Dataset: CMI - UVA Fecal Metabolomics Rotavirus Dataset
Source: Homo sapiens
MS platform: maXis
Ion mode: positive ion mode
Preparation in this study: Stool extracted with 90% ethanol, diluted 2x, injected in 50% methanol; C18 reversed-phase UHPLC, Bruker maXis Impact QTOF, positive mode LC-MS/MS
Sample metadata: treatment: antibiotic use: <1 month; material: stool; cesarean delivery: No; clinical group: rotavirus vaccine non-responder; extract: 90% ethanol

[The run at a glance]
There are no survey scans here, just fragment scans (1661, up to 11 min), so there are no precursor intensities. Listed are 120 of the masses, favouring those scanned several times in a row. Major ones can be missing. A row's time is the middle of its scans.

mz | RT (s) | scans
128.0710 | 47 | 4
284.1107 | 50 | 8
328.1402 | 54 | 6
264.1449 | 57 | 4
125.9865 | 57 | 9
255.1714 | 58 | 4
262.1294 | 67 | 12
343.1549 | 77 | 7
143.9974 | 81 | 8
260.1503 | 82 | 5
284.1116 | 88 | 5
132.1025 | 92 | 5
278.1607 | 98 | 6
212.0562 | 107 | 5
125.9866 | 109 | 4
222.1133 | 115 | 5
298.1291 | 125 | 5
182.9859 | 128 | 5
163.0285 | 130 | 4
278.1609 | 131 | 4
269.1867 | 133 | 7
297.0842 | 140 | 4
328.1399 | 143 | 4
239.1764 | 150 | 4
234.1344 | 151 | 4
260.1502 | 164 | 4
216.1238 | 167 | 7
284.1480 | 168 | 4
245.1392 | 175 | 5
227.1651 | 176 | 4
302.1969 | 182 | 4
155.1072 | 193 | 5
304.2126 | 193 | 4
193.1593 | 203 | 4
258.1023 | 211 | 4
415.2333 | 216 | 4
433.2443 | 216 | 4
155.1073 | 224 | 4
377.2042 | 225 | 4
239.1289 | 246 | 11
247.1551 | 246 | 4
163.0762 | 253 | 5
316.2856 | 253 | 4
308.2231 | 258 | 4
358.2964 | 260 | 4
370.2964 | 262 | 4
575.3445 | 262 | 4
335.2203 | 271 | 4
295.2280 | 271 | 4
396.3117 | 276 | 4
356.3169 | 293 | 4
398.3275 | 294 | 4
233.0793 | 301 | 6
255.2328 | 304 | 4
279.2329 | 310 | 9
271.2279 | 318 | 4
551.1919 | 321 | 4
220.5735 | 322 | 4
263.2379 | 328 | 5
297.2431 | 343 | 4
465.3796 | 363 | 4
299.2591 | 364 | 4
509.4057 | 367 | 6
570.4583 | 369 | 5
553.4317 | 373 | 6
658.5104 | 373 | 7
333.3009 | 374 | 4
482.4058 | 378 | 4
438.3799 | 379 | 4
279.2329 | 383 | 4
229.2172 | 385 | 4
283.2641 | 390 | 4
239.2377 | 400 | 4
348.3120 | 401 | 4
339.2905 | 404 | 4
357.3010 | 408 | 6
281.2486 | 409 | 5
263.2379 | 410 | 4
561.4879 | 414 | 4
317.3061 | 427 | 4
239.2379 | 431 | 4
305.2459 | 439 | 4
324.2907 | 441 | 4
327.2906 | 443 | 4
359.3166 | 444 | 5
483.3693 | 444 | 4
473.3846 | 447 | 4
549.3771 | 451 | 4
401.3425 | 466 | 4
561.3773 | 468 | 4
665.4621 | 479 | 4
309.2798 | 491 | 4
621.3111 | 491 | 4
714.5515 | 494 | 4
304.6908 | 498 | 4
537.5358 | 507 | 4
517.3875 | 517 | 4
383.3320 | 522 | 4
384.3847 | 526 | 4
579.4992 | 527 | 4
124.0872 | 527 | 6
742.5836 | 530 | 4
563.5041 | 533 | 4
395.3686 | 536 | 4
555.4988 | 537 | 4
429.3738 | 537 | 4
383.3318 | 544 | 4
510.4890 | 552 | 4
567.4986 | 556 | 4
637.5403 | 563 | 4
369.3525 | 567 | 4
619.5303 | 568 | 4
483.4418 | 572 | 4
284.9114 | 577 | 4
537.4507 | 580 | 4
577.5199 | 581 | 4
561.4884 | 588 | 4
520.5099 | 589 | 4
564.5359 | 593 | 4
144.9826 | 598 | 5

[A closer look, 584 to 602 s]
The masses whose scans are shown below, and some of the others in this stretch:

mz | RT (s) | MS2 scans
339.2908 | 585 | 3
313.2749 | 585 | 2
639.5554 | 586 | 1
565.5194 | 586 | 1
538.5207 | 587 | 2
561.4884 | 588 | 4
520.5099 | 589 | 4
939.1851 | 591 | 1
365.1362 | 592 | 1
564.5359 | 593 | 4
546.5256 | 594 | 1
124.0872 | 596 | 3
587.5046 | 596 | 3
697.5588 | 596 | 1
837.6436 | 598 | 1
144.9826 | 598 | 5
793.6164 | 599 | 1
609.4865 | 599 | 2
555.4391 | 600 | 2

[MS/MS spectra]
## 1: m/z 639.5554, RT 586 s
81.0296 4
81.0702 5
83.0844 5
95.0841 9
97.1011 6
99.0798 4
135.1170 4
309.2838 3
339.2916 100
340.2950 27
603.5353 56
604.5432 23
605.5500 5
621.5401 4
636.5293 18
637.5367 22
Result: Precursor loses 2 H2O to 603.5353. Fragments with one fitting formula: 97.1011 C7H13+, 81.0702 C6H9+.

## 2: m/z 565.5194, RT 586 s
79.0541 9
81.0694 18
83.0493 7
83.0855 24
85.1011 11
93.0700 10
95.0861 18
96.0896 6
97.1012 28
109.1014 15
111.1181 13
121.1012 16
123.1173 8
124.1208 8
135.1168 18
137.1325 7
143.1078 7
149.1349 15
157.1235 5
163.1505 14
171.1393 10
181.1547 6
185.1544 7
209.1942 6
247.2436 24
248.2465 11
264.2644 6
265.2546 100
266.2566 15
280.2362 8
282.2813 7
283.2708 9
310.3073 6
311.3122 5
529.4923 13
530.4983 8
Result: Ion formula C36H69O4+; adduct and structure open. This scan alone may not settle the call.

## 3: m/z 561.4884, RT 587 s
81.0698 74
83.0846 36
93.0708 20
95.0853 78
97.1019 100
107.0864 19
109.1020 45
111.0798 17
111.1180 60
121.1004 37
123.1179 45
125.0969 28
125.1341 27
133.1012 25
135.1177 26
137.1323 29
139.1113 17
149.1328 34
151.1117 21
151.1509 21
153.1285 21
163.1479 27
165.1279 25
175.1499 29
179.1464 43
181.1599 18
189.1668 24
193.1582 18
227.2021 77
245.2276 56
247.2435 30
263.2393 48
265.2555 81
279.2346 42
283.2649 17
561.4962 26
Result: Ion formula C36H65O4+; adduct and structure open. This scan alone may not settle the call. Confidence 0.97.
Peak formulas, by exact mass: 81.0698: C6H9+ | 93.0708: C7H9+ | 95.0853: C7H11+ | 97.1019: C7H13+ | 107.0864: C8H11+ | 109.1020: C8H13+ | 111.0798: C7H11O+ | 121.1004: C9H13+ | 123.1179: C9H15+ | 125.0969: C8H13O+ | 133.1012: C10H13+ | 135.1177: C10H15+ | 137.1323: C10H17+ | 139.1113: C9H15O+ | 149.1328: C11H17+ | 151.1117: C10H15O+ | 153.1285: C10H17O+ | 163.1479: C12H19+ | 165.1279: C11H17O+ | 181.1599: C12H21O+ | 193.1582: C13H21O+ | 245.2276: C18H29+

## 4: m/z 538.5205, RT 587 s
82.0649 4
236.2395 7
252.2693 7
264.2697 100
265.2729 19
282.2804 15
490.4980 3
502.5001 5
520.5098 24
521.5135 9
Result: Fragments are those of a ceramide. Mass fits Cer 18:1;O2/16:0, C34H67NO3, as [M+H]+.
Peak formulas, by exact mass: 252.2693: C17H34N+ | 264.2697: C18H34N+ | 282.2804: C18H36NO+ | 502.5001: C34H64NO+ (loss of 2 H2O) | 520.5098: C34H66NO2+ (loss of H2O)

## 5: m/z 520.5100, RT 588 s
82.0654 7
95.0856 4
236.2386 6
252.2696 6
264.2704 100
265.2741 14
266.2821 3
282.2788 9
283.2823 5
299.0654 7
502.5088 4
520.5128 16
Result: Appears at about the same time as scan 4, and the two masses fit one molecule, C34H67NO3, as [M+H]+ there and [M+H-H2O]+ here. So this ion is probably C34H66NO2+.

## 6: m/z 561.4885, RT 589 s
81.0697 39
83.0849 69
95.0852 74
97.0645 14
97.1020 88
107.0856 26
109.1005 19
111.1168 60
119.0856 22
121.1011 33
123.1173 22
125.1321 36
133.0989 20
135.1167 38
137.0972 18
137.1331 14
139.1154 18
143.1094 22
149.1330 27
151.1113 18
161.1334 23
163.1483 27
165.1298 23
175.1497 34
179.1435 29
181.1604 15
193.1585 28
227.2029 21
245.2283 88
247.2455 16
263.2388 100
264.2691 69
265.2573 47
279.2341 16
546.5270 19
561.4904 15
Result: Ion formula C36H65O4+; adduct and structure open. Confidence 1.00. Likely class: Fatty Acyls.
Peak formulas, by exact mass: 81.0697: C6H9+ | 83.0849: C6H11+ | 95.0852: C7H11+ | 97.0645: C6H9O+ | 97.1020: C7H13+ | 107.0856: C8H11+ | 109.1005: C8H13+ | 111.1168: C8H15+ | 119.0856: C9H11+ | 121.1011: C9H13+ | 123.1173: C9H15+ | 125.1321: C9H17+ | 135.1167: C10H15+ | 137.0972: C9H13O+ | 137.1331: C10H17+ | 149.1330: C11H17+ | 151.1113: C10H15O+ | 161.1334: C12H17+ | 163.1483: C12H19+ | 179.1435: C12H19O+ | 193.1585: C13H21O+ | 561.4904: C36H65O4+ (precursor)

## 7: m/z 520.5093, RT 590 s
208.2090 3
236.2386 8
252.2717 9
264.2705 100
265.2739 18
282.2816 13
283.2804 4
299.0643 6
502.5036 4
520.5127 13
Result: Comes out with scan 4, and the two masses fit one molecule, C34H67NO3, as [M+H]+ there and [M+H-H2O]+ here. That would make the ion C34H66NO2+.

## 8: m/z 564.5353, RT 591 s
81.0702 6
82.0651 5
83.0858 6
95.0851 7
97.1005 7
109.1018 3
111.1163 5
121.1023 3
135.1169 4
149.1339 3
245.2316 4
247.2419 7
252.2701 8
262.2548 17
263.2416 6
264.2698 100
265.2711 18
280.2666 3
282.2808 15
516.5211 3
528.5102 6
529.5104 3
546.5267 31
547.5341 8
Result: Level 3: Cer 18:1;O2/18:1 | C36H69NO3 | [M+H]+. Double-bond positions are not determined.
Peak formulas, by exact mass: 81.0702: C6H9+ | 82.0651: C5H8N+ | 83.0858: C6H11+ | 95.0851: C7H11+ | 97.1005: C7H13+ | 111.1163: C8H15+ | 247.2419: C18H31+ | 264.2698: C18H34N+ | 282.2808: C18H36NO+ | 546.5267: C36H68NO2+ (loss of H2O)

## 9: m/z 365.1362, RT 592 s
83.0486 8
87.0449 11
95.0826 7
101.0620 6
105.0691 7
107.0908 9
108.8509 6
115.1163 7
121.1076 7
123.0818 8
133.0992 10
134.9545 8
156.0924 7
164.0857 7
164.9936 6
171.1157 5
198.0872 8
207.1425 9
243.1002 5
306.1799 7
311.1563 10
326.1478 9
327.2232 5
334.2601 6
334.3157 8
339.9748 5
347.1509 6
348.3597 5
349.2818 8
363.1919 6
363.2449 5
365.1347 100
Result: Ion formula probably C20H22NaO5+. This scan alone may not settle the call.

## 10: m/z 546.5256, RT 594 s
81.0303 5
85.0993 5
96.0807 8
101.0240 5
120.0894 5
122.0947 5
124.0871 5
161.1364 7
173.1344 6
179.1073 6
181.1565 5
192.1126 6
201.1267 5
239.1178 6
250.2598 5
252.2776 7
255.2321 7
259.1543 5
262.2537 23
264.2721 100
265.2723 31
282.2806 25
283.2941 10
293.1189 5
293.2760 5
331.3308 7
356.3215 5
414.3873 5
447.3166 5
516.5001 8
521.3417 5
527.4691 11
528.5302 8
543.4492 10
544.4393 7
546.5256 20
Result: Comes out with scan 8, and the two masses fit one molecule, C36H69NO3, as [M+H]+ there and [M+H-H2O]+ here. That would make the ion C36H68NO2+.

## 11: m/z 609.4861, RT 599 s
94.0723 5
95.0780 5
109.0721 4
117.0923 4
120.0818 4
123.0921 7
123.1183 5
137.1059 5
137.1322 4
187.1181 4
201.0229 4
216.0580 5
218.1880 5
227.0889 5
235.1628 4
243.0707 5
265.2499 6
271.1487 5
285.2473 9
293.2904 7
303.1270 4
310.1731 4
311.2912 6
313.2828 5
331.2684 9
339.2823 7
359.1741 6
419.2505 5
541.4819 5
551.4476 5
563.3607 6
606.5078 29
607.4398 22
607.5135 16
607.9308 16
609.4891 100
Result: Fragments with one fitting formula: 137.1322 C10H17+, 123.0921 C7H11N2+.

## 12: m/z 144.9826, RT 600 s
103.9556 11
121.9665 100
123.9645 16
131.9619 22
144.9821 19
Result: Likely inorganic or metal-containing ion. Confidence 0.80.

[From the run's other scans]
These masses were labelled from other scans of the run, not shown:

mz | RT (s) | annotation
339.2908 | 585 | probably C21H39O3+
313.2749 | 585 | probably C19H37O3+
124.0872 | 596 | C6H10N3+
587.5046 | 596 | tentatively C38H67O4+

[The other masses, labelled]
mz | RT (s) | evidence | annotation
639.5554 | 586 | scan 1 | unknown
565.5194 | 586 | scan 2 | probably C36H69O4+
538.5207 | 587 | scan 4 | Cer 18:1;O2/16:0, C34H67NO3 [M+H]+
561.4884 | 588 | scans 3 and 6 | probably C36H65O4+
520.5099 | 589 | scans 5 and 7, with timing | probably [M+H-H2O]+ of the molecule that gives 538.5207 (Cer 18:1;O2/16:0)
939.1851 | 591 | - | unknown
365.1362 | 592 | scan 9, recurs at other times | tentatively C20H22NaO5+ (perhaps background, or a peak's tail)
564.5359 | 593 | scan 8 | Cer 18:1;O2/18:1, C36H69NO3 [M+H]+
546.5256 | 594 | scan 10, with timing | probably [M+H-H2O]+ of the molecule that gives 564.5359 (Cer 18:1;O2/18:1)
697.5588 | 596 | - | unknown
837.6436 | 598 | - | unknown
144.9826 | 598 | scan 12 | probably an inorganic or metal-containing ion
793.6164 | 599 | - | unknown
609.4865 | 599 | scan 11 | unknown
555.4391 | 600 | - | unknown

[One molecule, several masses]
- At 587 s, 2 masses probably come from one molecule, Cer 18:1;O2/16:0 (C34H67NO3): 538.5207 [M+H]+ and 520.5099 [M+H-H2O]+.
- At 593 s, 2 masses probably come from one molecule, Cer 18:1;O2/18:1 (C36H69NO3): 564.5359 [M+H]+ and 546.5256 [M+H-H2O]+.